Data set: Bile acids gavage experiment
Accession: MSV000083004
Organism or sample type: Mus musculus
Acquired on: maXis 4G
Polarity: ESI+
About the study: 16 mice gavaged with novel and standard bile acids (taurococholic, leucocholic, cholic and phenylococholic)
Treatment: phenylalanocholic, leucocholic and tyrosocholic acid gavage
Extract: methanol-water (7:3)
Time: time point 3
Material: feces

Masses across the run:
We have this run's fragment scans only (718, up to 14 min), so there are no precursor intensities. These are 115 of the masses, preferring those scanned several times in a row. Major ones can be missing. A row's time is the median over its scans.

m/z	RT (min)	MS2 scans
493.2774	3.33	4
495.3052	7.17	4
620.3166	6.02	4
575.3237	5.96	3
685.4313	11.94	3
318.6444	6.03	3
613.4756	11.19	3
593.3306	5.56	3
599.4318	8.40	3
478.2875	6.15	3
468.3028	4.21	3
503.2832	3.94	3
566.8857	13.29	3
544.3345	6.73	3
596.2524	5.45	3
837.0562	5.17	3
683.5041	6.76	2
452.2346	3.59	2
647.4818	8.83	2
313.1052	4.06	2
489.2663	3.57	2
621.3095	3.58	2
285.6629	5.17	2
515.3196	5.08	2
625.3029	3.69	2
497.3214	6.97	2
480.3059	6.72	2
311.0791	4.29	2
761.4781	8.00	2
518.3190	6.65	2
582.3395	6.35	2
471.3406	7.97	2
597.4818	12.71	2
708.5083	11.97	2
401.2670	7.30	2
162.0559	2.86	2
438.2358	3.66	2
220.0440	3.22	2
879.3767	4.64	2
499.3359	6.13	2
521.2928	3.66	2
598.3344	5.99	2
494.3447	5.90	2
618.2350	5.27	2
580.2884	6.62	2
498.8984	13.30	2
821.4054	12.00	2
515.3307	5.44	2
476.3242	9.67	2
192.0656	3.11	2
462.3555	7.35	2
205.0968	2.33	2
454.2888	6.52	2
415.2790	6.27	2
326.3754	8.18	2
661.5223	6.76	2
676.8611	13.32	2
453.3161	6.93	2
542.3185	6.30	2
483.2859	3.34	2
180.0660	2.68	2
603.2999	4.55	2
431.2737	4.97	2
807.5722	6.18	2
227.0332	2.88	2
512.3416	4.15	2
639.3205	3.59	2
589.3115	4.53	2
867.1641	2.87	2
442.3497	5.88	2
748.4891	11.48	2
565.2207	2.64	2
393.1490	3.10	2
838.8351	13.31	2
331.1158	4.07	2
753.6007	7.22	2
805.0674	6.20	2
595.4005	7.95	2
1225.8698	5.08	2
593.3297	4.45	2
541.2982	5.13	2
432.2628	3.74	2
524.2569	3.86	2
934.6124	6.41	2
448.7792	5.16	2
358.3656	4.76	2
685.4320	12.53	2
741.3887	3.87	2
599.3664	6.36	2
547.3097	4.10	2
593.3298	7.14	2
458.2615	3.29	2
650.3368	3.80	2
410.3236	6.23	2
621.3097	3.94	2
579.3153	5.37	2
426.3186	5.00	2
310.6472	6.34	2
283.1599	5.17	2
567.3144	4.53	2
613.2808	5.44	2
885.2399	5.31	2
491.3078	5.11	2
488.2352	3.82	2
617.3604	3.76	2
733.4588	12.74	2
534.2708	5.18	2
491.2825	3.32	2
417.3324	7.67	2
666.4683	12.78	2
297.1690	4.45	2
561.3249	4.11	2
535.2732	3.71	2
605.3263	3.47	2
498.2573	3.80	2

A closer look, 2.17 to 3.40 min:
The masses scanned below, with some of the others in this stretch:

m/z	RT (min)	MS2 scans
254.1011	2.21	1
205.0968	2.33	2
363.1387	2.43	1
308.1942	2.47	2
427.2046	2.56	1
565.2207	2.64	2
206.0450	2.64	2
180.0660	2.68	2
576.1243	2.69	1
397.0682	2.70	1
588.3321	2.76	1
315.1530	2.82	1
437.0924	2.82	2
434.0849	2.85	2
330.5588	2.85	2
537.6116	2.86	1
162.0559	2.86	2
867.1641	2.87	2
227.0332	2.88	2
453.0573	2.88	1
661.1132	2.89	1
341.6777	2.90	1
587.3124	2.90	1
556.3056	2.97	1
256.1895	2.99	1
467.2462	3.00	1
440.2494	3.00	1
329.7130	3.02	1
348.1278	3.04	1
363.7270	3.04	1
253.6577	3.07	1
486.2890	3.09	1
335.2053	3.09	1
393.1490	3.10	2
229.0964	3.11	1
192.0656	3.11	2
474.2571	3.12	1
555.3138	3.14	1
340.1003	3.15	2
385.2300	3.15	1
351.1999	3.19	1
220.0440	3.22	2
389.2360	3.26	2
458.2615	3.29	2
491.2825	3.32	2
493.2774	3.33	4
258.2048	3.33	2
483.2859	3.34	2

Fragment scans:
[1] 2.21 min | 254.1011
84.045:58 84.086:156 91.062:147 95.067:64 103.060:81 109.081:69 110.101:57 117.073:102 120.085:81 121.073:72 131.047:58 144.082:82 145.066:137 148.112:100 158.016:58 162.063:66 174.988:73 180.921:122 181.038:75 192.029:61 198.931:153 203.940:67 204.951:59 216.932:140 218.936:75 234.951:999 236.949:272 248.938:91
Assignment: Small ions: 148.112 C10H14N+, 144.082 C10H10N+, 84.045 C4H6NO+.

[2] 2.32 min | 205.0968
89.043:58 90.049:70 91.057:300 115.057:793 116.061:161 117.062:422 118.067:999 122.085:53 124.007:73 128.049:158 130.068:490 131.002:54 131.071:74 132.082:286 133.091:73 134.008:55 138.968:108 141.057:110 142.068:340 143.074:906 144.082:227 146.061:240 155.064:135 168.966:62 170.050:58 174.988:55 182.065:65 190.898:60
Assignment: Ion formula probably C11H13N2O2+. This scan alone may not settle the call. Some main peaks are unassigned, so the spectrum may be mixed.

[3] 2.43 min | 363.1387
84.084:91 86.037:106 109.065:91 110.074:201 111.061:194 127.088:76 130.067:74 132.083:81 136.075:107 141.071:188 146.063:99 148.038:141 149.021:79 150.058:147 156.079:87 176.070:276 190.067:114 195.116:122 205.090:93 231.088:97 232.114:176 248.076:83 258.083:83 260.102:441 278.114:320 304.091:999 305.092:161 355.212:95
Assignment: Small ions: 141.071 C11H9+, 127.088 C6H11N2O+.

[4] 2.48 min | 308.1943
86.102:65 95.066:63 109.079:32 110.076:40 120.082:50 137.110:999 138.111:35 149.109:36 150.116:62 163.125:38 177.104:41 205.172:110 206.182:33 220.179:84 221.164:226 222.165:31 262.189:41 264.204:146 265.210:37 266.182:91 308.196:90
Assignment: Ion formula probably C16H26N3O3+. This scan alone may not settle the call. Some main peaks are unassigned, so the spectrum may be mixed.

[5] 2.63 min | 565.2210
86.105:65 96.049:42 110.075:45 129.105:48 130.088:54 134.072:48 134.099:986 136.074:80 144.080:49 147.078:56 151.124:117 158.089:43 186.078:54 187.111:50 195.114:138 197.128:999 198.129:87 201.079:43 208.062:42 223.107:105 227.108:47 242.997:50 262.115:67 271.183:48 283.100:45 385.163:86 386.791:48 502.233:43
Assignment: [M+H]+ of C28H29F5N4O3; a weak lead is CNC(Cc1ccccc1)C(=O)N1CCCC1C(=O)NC(Cc1c[nH]c2ccccc12)C(=O)C(F)(F)C(F)(F)F or something close to it. This scan alone may not settle the call.
Peaks: m/z 144.080 C10H10N+; m/z 147.078 C5H11N2O3+; m/z 158.089 C4H11F3N3+

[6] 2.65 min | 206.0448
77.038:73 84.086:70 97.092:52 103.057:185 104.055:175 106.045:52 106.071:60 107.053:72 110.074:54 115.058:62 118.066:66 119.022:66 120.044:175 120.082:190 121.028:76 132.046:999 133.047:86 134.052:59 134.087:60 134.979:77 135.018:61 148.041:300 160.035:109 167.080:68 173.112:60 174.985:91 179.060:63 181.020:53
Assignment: C10H8NO4+; most likely C10H7NO4 as [M+H]+. No structure assigned. Some main peaks are unassigned, so the spectrum may be mixed.

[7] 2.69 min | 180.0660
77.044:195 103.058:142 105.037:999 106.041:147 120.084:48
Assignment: Ion formula probably C9H10NO3+. This scan alone may not settle the call. Some main peaks are unassigned, so the spectrum may be mixed.

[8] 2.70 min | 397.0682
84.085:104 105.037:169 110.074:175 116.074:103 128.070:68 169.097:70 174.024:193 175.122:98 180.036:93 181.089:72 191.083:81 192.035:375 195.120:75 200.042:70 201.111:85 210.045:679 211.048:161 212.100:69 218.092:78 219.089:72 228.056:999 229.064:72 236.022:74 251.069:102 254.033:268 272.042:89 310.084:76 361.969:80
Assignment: Formula candidates: C16H17N2O8S+ 0.34.

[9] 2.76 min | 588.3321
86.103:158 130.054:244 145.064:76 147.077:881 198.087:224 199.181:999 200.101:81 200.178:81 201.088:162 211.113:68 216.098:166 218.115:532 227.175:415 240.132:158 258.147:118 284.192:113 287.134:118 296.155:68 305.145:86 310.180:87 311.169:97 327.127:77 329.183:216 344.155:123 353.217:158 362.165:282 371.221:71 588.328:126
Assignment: Ion formula probably C25H46N7O9+. This ion alone may not settle the call.
Peaks: m/z 130.054 C8H6N2+•; m/z 145.064 C10H9O+; m/z 147.077 C5H11N2O3+; m/z 198.087 C8H12N3O3+; m/z 199.181 C11H23N2O+; m/z 211.113 C15H15O+; m/z 227.175 C12H23N2O2+; m/z 284.192 C9H26N5O5+; m/z 296.155 C9H22N5O6+; m/z 305.145 C11H21N4O6+; m/z 327.127 C8H19N6O8+

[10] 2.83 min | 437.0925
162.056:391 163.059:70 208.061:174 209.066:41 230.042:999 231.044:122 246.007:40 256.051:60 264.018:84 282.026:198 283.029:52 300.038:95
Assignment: Ion formula probably C20H18N2NaO8+.
Peaks: m/z 162.056 C9H8NO2+; m/z 208.061 C10H10NO4+; m/z 230.042 C10H9NNaO4+; m/z 282.026 C11H8NO8+ loss of C9H10NNa

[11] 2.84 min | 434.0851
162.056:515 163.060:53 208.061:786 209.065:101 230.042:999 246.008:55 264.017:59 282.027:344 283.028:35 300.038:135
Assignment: Formula candidates: C15H20N3O10S+ 0.16.

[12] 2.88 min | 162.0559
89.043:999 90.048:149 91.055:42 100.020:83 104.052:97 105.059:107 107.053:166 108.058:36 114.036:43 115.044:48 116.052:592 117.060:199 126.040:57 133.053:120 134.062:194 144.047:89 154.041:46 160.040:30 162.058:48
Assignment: Ion formula probably C6H12NO2S+. This spectrum alone may not be enough to confirm it.
Peaks: m/z 89.043 C4H9S+ loss of C2H3NO2; m/z 104.052 C4H10NS+ loss of C2H2O2; m/z 107.053 C4H11OS+ loss of C2HNO; m/z 134.062 C5H12NOS+ loss of CO; m/z 144.047 C6H10NOS+ loss of H2O; m/z 162.058 precursor

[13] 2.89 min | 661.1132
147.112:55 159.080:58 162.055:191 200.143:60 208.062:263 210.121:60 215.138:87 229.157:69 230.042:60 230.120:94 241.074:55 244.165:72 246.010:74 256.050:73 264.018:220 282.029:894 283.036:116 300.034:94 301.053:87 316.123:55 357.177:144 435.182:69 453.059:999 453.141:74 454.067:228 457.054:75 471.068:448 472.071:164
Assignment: Small ions: 147.112 C6H15N2O2+.

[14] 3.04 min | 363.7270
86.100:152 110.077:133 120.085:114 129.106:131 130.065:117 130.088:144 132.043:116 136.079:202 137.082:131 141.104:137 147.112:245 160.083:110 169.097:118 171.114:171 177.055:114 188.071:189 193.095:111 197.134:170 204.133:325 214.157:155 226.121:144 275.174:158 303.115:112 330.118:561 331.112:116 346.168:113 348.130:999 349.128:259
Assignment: Small ions: 147.112 C6H15N2O2+, 130.065 C9H8N+.

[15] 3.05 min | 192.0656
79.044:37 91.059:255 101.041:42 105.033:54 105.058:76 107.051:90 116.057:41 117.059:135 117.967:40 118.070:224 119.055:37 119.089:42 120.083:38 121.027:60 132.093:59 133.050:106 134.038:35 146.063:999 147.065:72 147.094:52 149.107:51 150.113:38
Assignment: The ion is C10H10NO3+.

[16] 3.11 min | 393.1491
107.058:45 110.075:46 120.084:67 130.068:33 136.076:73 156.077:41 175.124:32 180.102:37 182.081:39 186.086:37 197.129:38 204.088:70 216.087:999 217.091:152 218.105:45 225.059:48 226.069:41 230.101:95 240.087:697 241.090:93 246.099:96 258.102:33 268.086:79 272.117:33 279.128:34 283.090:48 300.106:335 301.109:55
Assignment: [M+H]+ of C16H20N6O6; best candidate, uncertain: COC(=O)NC(C(=O)OC)C(O)Cc1c(C)nc2n(C)c3nc[nH]c3c(=O)n12.
Peaks: m/z 136.076 C8H10NO+; m/z 156.077 C6H10N3O2+; m/z 300.106 C11H16N4O6+•
Ranked candidates for C16H20N6O6 [M+H]+: COC(=O)NC(C(=O)OC)C(O)Cc1c(C)nc2n(C)c3nc[nH]c3c(=O)n12 62%; COC(=O)NC(CC(O)c1c(C)nc2n(C)c3nc[nH]c3c(=O)n12)C(=O)OC (in silico) 3%; none of these 35%

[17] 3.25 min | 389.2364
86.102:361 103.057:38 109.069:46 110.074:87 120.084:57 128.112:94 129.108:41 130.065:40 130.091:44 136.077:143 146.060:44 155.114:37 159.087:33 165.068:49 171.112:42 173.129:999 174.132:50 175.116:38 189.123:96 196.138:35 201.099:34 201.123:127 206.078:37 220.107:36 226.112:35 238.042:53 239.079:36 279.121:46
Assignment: Ion formula probably C17H33N4O6+.
Peaks: m/z 130.065 C9H8N+; m/z 136.077 C8H10NO+; m/z 146.060 C9H8NO+; m/z 171.112 C8H15N2O2+; m/z 173.129 C8H17N2O2+; m/z 189.123 C8H17N2O3+; m/z 201.123 C9H17N2O3+ loss of C8H16N2O3
Ranked candidates for C17H32N4O6 [M+H]+: CCC(C)C(NC(=O)C(N)CO)C(=O)NC(C(=O)NC(C)C(=O)O)C(C)C 6%; CC(NC(=O)C(NC(=O)C(NC(=O)C(N)C(C)O)C(C)C)C(C)C)C(=O)O (in silico) 4%; none of these 90%

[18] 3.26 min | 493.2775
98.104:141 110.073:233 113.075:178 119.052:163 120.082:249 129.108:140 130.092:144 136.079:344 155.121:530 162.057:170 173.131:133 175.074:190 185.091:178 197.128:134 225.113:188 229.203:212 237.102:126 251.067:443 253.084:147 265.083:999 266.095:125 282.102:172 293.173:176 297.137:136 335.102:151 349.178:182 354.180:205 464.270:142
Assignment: [M+H]+ of C28H36N4O4; a weak lead is O=C1C2c3cc(ccc3OC2c2ccc(O)cc2)C2CC(O)=NCCCN1CCCCNCCCN2 or something close to it. This scan alone may not settle the call.
Peaks: m/z 120.082 C8H10N+; m/z 175.074 C9H9N3O+•; m/z 185.091 C8H13N2O3+; m/z 197.128 C10H17N2O2+; m/z 229.203 C11H25N4O+; m/z 237.102 C15H13N2O+; m/z 253.084 C14H11N3O2+•; m/z 265.083 C15H11N3O2+•; m/z 282.102 C16H14N2O3+•; m/z 293.173 C15H23N3O3+•; m/z 335.102 C19H15N2O4+ loss of C9H22N2; m/z 349.178 C23H25O3+ loss of C5H12N4O; m/z 354.180 C20H24N3O3+ loss of C8H13NO
Ranked candidates for C28H36N4O4 [M+H]+: O=C1C2c3cc(ccc3OC2c2ccc(O)cc2)C2CC(O)=NCCCN1CCCCNCCCN2 28%; O=C1CC2NCCCNCCCCN(CCCN1)C(=O)C=Cc1ccc(O)c(c1)Oc1ccc2cc1 10%; O=C1CC2NCCCNCCCCN(CCCN1)C(=O)C1c3c(cccc32)OC1c1ccc(O)cc1 9%; O=C1CC2NCCCCNCCCN(CCCN1)C(=O)C1c3cc2ccc3OC1c1ccc(O)cc1 5%; none of these 48%

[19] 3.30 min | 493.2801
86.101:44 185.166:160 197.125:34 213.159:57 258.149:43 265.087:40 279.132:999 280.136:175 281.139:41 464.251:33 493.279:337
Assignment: The ion is C28H37N4O4+. This scan alone may not settle the call.

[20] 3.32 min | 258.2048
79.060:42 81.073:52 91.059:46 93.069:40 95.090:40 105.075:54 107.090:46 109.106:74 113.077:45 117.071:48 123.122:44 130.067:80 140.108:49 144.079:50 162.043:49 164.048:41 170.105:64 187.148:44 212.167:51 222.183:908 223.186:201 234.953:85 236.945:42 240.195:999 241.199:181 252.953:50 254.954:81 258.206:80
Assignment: The ion is C14H28NO3+. This scan alone may not settle the call.

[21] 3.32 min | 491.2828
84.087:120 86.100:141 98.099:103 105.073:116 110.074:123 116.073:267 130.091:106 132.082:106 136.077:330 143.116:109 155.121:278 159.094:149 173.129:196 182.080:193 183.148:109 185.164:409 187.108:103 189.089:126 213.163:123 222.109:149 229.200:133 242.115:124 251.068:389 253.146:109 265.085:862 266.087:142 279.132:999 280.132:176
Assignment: Small ions: 132.082 C9H10N+.

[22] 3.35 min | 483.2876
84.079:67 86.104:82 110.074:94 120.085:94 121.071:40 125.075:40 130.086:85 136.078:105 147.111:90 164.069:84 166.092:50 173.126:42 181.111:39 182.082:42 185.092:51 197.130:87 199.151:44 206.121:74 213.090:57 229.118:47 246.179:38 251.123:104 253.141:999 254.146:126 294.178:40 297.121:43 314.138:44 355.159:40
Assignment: Ion formula probably C24H44NaO8+. This scan alone may not settle the call.
Peaks: m/z 253.141 C12H22NaO4+

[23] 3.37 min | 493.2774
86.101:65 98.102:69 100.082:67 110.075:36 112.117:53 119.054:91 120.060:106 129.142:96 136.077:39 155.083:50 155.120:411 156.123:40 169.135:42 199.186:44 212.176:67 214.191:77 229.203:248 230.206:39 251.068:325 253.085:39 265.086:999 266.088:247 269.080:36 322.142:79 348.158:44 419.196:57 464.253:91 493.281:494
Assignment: C28H37N4O4+; most likely C28H36N4O4 as [M+H]+. No structure assigned.
Peaks: m/z 155.083 C7H11N2O2+; m/z 169.135 C9H17N2O+; m/z 212.176 C11H22N3O+; m/z 214.191 C11H24N3O+; m/z 229.203 C11H25N4O+; m/z 251.068 C14H9N3O2+•; m/z 265.086 C17H13O3+; m/z 348.158 C22H22NO3+ loss of C6H15N3O; m/z 419.196 C25H27N2O4+ loss of C3H10N2; m/z 464.253 C27H34N3O4+ loss of CH3N; m/z 493.281 precursor
Ranked candidates for C28H36N4O4 [M+H]+: O=C1C2c3cc(ccc3OC2c2ccc(O)cc2)C2CC(O)=NCCCN1CCCCNCCCN2 27%; O=C1CC2NCCCNCCCCN(CCCN1)C(=O)C=Cc1ccc(O)c(c1)Oc1ccc2cc1 15%; O=C1CC2NCCCNCCCCN(CCCN1)C(=O)C1c3c(cccc32)OC1c1ccc(O)cc1 14%; none of these 44%

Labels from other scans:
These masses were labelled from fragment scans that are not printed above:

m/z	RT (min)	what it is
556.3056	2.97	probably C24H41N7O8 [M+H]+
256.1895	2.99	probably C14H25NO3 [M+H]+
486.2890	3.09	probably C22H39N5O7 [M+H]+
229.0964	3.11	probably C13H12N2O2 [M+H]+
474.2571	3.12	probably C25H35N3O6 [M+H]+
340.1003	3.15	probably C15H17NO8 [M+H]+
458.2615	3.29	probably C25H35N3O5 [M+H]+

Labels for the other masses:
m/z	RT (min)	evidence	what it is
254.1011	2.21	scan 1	no label
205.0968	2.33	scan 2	tentatively C11H13N2O2+ (the spectrum may be mixed)
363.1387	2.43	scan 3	no label
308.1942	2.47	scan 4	tentatively C16H26N3O3+ (the spectrum may be mixed)
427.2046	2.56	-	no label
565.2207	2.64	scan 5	tentatively CNC(Cc1ccccc1)C(=O)N1CCCC1C(=O)NC(Cc1c[nH]c2ccccc12)C(=O)C(F)(F)C(F)(F)F or an isomer, C28H29F5N4O3 [M+H]+
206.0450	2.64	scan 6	probably C10H7NO4 [M+H]+ (the spectrum may be mixed)
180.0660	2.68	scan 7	tentatively C9H10NO3+ (the spectrum may be mixed)
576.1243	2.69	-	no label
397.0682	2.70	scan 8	no label
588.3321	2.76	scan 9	tentatively C25H46N7O9+
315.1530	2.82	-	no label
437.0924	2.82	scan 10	tentatively C20H18N2NaO8+
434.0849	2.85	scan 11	no label
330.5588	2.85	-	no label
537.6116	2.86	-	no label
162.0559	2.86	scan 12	tentatively C6H12NO2S+
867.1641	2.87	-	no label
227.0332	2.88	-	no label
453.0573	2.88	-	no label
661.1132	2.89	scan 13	no label
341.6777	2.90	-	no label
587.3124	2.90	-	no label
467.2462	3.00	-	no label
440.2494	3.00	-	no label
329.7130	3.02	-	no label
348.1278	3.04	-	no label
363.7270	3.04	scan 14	no label
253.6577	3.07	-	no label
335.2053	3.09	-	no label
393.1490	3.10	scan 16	tentatively COC(=O)NC(C(=O)OC)C(O)Cc1c(C)nc2n(C)c3nc[nH]c3c(=O)n12, C16H20N6O6 [M+H]+
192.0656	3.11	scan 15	probably C10H10NO3+
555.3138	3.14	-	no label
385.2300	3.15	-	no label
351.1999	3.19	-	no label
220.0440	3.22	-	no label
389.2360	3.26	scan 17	tentatively C17H33N4O6+
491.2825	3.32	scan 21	no label
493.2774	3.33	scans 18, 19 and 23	tentatively O=C1C2c3cc(ccc3OC2c2ccc(O)cc2)C2CC(O)=NCCCN1CCCCNCCCN2 or an isomer, C28H36N4O4 [M+H]+
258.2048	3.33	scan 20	probably C14H28NO3+
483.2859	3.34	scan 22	tentatively C24H44NaO8+